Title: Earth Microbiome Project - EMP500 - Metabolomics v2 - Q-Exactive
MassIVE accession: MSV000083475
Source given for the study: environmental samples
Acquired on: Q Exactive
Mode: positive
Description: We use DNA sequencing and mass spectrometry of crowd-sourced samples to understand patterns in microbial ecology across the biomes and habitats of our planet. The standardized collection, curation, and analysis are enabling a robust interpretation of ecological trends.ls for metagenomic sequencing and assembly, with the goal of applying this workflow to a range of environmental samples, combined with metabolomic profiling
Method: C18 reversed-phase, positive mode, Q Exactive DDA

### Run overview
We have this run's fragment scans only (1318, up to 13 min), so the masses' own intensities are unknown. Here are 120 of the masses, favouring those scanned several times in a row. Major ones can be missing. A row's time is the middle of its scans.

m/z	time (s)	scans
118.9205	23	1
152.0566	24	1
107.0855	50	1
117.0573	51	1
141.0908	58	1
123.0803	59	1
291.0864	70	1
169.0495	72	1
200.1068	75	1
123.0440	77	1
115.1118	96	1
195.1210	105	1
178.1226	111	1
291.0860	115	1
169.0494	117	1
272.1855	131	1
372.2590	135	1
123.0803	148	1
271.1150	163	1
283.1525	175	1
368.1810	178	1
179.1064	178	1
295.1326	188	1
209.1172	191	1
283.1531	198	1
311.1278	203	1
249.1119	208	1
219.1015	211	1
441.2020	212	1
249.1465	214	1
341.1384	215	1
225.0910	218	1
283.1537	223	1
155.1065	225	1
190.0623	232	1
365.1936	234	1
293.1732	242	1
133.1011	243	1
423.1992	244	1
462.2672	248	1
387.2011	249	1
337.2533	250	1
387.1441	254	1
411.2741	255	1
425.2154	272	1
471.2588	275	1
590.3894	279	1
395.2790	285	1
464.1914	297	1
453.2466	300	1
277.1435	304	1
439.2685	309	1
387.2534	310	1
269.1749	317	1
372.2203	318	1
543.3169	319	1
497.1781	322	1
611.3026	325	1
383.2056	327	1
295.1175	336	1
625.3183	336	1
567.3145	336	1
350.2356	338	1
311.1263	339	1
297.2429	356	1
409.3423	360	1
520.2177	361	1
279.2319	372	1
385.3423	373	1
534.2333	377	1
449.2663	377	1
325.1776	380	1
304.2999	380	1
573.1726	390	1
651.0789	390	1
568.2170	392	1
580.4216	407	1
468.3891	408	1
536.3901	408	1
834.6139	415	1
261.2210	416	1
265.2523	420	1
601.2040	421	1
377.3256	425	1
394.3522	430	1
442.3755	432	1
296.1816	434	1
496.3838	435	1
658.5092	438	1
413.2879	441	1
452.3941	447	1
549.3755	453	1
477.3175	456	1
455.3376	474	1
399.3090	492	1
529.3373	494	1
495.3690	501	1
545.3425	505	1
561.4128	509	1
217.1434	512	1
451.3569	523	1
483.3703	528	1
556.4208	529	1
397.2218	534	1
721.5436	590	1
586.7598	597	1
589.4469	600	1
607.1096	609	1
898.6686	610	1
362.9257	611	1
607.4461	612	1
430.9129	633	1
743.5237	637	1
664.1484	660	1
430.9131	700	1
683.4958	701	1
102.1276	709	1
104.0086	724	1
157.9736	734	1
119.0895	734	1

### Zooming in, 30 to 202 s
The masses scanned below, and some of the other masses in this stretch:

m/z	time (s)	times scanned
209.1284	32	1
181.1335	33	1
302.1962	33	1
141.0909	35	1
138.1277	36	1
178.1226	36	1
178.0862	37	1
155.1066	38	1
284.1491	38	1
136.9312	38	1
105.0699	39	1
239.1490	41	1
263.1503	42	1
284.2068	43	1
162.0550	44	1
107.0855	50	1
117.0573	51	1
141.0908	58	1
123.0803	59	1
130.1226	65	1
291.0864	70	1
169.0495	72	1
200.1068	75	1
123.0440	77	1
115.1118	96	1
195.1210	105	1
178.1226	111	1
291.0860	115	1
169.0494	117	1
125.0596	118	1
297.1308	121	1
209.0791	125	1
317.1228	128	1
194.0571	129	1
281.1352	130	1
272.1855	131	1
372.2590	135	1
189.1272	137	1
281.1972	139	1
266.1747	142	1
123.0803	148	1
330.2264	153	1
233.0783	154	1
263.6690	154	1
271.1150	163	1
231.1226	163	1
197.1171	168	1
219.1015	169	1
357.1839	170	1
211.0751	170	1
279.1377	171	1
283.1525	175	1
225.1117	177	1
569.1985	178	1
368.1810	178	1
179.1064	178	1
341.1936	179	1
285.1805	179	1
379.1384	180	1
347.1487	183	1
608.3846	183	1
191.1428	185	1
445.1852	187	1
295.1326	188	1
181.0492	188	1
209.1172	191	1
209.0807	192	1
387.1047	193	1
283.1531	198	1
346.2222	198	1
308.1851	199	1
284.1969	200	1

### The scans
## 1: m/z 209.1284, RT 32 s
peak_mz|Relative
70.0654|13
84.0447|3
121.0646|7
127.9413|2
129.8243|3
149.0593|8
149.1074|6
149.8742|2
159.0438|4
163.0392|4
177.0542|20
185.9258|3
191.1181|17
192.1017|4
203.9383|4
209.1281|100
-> Best ion formula, uncertain: C11H17N2O2+. Confidence 0.75.
Fragment ions: 209.1281 C11H17N2O2+ precursor; 192.1017 C11H14NO2+; 191.1181 C11H15N2O+; 149.1074 C9H13N2+; 149.0593 C9H9O2+; 121.0646 C8H9O+; 84.0447 C4H6NO+; 70.0654 C4H8N+

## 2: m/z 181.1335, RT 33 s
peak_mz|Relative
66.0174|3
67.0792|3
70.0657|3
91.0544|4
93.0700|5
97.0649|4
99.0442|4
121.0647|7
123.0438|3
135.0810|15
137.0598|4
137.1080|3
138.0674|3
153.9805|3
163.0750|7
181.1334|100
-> Likely formula C10H16N2O ([M+H]+, ion C10H17N2O+). Confidence 0.87.
Fragment ions: 181.1334 C10H17N2O+ precursor; 137.1080 C8H13N2+; 135.0810 C9H11O+; 121.0647 C8H9O+; 97.0649 C6H9O+; 93.0700 C7H9+; 91.0544 C7H7+; 70.0657 C4H8N+

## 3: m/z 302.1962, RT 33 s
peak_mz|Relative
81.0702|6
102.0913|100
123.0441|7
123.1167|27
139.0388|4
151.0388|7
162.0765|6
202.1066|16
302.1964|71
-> Tentatively CC1(C)CC(OC(=O)CCC(=O)O)CC(C)(C)N1CCO or a related isomer (C15H27NO5, [M+H]+). Confidence 0.50.
Fragment ions: 302.1964 C15H28NO5+ precursor; 202.1066 C9H16NO4+; 162.0765 C6H12NO4+; 151.0388 C8H7O3+; 123.1167 C9H15+; 123.0441 C7H7O2+; 102.0913 C5H12NO+; 81.0702 C6H9+

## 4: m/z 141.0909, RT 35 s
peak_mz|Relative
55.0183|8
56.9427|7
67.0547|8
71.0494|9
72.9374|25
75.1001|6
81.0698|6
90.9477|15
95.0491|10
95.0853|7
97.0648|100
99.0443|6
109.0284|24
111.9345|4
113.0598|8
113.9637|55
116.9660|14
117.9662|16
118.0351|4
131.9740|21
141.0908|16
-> The ion is C8H13O2+. Some main peaks are unassigned, so the spectrum may be mixed.

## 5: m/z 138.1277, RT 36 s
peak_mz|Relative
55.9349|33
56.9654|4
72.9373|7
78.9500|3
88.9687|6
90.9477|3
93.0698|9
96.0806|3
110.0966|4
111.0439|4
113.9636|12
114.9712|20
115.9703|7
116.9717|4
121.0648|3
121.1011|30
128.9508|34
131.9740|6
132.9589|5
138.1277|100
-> The ion is C9H16N+. A better scan would help confirm this.

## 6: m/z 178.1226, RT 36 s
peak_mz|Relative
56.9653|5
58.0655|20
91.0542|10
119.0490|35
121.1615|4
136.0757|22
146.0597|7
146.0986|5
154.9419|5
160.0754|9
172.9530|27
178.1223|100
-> Likely formula C11H15NO ([M+H]+, ion C11H16NO+). A better scan would help confirm this. Confidence 0.91.
Fragment ions: 178.1223 C11H16NO+ precursor; 136.0757 C8H10NO+; 119.0490 C8H7O+; 91.0542 C7H7+; 58.0655 C3H8N+

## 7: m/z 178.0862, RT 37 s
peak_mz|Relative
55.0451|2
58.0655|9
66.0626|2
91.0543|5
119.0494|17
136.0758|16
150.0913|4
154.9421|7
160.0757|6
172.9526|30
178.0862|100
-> The ion is C10H12NO2+. Confidence 1.00.
Fragment ions: 178.0862 C10H12NO2+ precursor; 160.0757 C10H10NO+; 150.0913 C9H12NO+; 136.0758 C8H10NO+; 119.0494 C8H7O+; 91.0543 C7H7+; 58.0655 C3H8N+

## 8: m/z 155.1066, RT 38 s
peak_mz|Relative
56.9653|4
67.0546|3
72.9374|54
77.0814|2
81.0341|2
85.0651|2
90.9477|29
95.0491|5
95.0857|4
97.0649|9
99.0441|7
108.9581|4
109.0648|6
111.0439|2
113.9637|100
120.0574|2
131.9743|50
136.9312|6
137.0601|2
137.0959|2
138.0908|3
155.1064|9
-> Likely formula C9H14O2 ([M+H]+, ion C9H15O2+). Some main peaks are unassigned, so the spectrum may be mixed.

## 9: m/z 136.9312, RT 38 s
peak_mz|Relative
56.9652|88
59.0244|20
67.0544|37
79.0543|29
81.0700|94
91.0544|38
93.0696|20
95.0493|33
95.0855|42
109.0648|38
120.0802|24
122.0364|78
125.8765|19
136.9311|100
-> Losses from the precursor: HPO3 to 56.9652.

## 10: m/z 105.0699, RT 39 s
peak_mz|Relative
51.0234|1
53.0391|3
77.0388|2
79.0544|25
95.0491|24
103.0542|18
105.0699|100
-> The ion is C8H9+. May be an in-source fragment.

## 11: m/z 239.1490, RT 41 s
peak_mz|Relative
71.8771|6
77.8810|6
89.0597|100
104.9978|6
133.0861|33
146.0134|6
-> [M+H]+ of C10H22O6; best candidate, uncertain: pentaethylene glycol, OCCOCCOCCOCCOCCO. Confidence 0.68.
Fragment ions: 133.0861 C6H13O3+; 89.0597 C4H9O2+
Possible structures for C10H22O6 [M+H]+ (probability): pentaethylene glycol, OCCOCCOCCOCCOCCO: 0.68; other: 0.32

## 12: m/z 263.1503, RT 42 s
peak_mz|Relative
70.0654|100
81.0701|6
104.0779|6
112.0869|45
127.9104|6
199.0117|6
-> Tentative formulas, best first: C13H19N4O2+ 0.69. If C13H19N4O2+: fragments: 112.0869 C5H10N3+, 81.0701 C6H9+, 70.0654 C4H8N+.

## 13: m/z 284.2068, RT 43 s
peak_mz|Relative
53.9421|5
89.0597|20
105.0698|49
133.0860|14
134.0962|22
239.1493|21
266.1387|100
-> The ion is C12H30NO6+. Confidence 0.96. Likely class: Organooxygen compounds. A better scan would help confirm this.
Fragment ions: 239.1493 C10H23O6+; 133.0860 C6H13O3+; 105.0698 C8H9+; 89.0597 C4H9O2+

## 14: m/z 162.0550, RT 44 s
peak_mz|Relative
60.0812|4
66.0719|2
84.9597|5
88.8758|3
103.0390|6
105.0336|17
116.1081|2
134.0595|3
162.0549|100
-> Likely formula C9H7NO2 ([M+H]+, ion C9H8NO2+).

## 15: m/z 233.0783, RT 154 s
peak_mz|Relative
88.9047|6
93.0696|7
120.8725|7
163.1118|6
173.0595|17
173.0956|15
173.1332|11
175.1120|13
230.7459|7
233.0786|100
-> The ion is C11H14NaO4+. Another ion of the same compound would help confirm this.

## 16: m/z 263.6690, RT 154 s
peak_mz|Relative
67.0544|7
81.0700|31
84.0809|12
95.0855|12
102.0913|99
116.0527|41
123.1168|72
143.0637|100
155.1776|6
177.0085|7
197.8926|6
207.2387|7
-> Unknown.

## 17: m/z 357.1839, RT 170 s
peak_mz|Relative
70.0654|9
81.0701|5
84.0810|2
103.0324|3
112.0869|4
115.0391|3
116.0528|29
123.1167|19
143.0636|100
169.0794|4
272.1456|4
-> Best ion formula, uncertain: C17H29N2O4S+. Another ion of the same compound would help confirm this. Confidence 0.62.
Fragment ions: 169.0794 C8H13N2S+; 143.0636 C6H11N2S+; 123.1167 C9H15+; 116.0528 C5H10NS+; 81.0701 C6H9+; 70.0654 C4H8N+

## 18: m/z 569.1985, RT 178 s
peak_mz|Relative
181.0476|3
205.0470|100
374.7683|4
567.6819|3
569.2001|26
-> Best ion formula, uncertain: C28H34NaO11+. Confidence 0.86.
Fragment ions: 569.2001 C28H34NaO11+ precursor; 205.0470 C9H10NaO4+

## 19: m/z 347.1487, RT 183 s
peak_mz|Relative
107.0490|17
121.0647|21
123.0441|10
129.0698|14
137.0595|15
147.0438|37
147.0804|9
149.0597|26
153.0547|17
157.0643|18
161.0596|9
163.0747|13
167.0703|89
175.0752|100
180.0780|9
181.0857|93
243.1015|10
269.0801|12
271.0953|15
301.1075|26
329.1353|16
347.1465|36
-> The ion is C19H23O6+. Confidence 1.00.
Fragment ions: 347.1465 C19H23O6+ precursor; 301.1075 C17H17O5+; 269.0801 C16H13O4+; 243.1015 C15H15O3+; 181.0857 C10H13O3+; 175.0752 C11H11O2+; 167.0703 C9H11O3+; 163.0747 C10H11O2+; 161.0596 C10H9O2+; 157.0643 C11H9O+; 153.0547 C8H9O3+; 149.0597 C9H9O2+; 147.0804 C10H11O+; 147.0438 C9H7O2+; 137.0595 C8H9O2+; 129.0698 C10H9+; 123.0441 C7H7O2+; 121.0647 C8H9O+; 107.0490 C7H7O+

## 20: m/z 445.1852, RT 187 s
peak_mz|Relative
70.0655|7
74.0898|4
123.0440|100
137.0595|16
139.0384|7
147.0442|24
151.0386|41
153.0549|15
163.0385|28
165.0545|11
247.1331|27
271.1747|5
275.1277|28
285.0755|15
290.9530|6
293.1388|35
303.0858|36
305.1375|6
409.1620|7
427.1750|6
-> The ion is C24H29O8+. Confidence 0.97. Likely class: Flavonoids.
Fragment ions: 427.1750 C24H27O7+; 305.1375 C17H21O5+; 303.0858 C16H15O6+; 293.1388 C16H21O5+; 285.0755 C16H13O5+; 275.1277 C16H19O4+; 247.1331 C15H19O3+; 165.0545 C9H9O3+; 163.0385 C9H7O3+; 153.0549 C8H9O3+; 151.0386 C8H7O3+; 147.0442 C9H7O2+; 139.0384 C7H7O3+; 137.0595 C8H9O2+; 123.0440 C7H7O2+

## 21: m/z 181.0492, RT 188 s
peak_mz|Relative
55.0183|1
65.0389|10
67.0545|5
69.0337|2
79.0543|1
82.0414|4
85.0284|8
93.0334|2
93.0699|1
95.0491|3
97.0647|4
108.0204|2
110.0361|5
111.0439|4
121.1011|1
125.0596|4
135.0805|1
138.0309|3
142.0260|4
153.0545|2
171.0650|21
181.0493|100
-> Putatively Syringic acid (C9H10O5, [M+H-H2O]+): COc1cc(C(=O)O)cc(OC)c1O Stereochemistry is not determined. Compound class: Benzenoids > Benzene and substituted derivatives.
Fragment ions: 181.0493 C9H9O4+ precursor; 153.0545 C8H9O3+; 142.0260 C6H6O4+•; 138.0309 C7H6O3+•; 125.0596 C7H9O2+; 111.0439 C6H7O2+; 110.0361 C6H6O2+•; 97.0647 C6H9O+; 95.0491 C6H7O+; 93.0334 C6H5O+; 85.0284 C4H5O2+; 79.0543 C6H7+; 69.0337 C4H5O+; 67.0545 C5H7+; 65.0389 C5H5+; 55.0183 C3H3O+

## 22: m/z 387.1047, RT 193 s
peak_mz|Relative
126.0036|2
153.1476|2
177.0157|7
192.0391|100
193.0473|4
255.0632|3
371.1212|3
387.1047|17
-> Likely formula C18H20O8 ([M+Na]+, ion C18H20NaO8+). Confidence 0.96.
Fragment ions: 387.1047 C18H20NaO8+ precursor; 193.0473 C8H10NaO4+; 192.0391 C8H9NaO4+•; 177.0157 C7H6NaO4+

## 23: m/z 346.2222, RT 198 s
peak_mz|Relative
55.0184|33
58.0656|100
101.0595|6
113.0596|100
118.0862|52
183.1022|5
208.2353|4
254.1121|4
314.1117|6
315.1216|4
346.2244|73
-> Tentative formulas, best first: C17H32NO6+ 0.77. If C17H32NO6+: peaks explained: 183.1022 C10H15O3+, 118.0862 C5H12NO2+, 113.0596 C6H9O2+, 101.0595 C5H9O2+, 58.0656 C3H8N+, 55.0184 C3H3O+.

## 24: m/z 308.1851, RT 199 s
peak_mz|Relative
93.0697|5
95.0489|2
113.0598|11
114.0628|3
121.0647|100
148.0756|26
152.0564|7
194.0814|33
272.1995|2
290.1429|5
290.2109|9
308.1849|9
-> Likely formula C17H25NO4 ([M+H]+, ion C17H26NO4+). Confidence 0.96. Likely class: Carboxylic acids and derivatives.
Fragment ions: 308.1849 C17H26NO4+ precursor; 194.0814 C10H12NO3+; 148.0756 C9H10NO+; 121.0647 C8H9O+; 113.0598 C6H9O2+; 93.0697 C7H9+
Possible structures for C17H25NO4 [M+H]+ (probability): CCCCCC(=O)CC(NCCc1ccc(O)cc1)C(=O)O (in silico): 0.17; other: 0.83

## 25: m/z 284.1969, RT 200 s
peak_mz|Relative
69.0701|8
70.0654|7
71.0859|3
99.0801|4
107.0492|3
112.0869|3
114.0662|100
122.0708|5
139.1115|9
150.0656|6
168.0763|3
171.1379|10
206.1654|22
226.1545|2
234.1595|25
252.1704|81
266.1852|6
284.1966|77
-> Likely formula C14H25N3O3 ([M+H]+, ion C14H26N3O3+). Confidence 0.95.
Fragment ions: 284.1966 C14H26N3O3+ precursor; 266.1852 C14H24N3O2+; 252.1704 C13H22N3O2+; 234.1595 C13H20N3O+; 206.1654 C12H20N3+; 171.1379 C10H19O2+; 150.0656 C7H8N3O+; 139.1115 C9H15O+; 122.0708 C6H8N3+; 114.0662 C4H8N3O+; 70.0654 C4H8N+; 69.0701 C5H9+

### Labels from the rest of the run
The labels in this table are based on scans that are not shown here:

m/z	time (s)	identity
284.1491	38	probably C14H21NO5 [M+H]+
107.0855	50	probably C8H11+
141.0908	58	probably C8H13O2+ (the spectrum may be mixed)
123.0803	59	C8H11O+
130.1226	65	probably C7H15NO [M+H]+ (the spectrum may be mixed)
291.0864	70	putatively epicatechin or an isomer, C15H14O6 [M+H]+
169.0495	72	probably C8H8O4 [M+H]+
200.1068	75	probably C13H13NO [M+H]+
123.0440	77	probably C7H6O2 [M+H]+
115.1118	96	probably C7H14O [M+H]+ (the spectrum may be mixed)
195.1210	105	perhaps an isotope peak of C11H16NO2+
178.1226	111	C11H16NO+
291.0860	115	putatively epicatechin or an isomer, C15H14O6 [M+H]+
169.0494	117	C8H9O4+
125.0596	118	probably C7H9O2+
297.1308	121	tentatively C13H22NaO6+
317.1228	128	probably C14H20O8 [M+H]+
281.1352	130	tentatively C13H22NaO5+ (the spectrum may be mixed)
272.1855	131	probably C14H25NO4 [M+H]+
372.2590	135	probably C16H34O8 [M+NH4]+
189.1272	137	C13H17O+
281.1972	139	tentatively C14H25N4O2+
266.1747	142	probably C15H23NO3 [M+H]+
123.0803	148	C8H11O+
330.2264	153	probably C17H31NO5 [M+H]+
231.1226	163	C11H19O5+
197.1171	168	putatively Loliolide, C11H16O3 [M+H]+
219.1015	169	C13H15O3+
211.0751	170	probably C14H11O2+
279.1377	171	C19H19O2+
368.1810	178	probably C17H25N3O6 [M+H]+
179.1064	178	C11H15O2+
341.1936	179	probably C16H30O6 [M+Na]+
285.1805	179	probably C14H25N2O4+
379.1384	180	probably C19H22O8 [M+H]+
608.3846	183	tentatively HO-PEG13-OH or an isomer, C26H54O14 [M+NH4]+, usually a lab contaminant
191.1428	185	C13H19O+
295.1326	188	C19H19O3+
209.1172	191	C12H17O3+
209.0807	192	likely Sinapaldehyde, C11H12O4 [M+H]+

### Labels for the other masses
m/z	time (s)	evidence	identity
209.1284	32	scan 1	tentatively C11H17N2O2+
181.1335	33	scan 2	probably C10H16N2O [M+H]+
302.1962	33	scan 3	tentatively CC1(C)CC(OC(=O)CCC(=O)O)CC(C)(C)N1CCO or an isomer, C15H27NO5 [M+H]+, usually a lab contaminant
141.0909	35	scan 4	probably C8H13O2+ (the spectrum may be mixed)
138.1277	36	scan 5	probably C9H16N+
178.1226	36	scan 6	probably C11H15NO [M+H]+
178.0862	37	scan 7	C10H12NO2+
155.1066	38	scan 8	probably C9H14O2 [M+H]+ (the spectrum may be mixed)
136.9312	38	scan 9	unknown
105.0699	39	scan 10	probably C8H9+
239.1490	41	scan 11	tentatively pentaethylene glycol, C10H22O6 [M+H]+, usually a lab contaminant
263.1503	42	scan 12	unknown
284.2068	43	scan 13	probably C12H30NO6+
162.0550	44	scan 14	probably C9H7NO2 [M+H]+
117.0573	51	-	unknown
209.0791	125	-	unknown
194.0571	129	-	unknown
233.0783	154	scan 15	probably C11H14NaO4+
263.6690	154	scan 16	unknown
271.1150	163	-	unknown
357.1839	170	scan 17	tentatively C17H29N2O4S+
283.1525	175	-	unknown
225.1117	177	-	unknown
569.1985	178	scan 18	tentatively C28H34NaO11+
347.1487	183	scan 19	C19H23O6+
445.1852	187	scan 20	C24H29O8+
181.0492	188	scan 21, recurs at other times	putatively Syringic acid, C9H10O5 [M+H-H2O]+ (perhaps background, or a peak's tail)
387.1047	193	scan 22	probably C18H20O8 [M+Na]+
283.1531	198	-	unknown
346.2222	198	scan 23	unknown
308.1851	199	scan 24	probably C17H25NO4 [M+H]+
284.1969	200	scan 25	probably C14H25N3O3 [M+H]+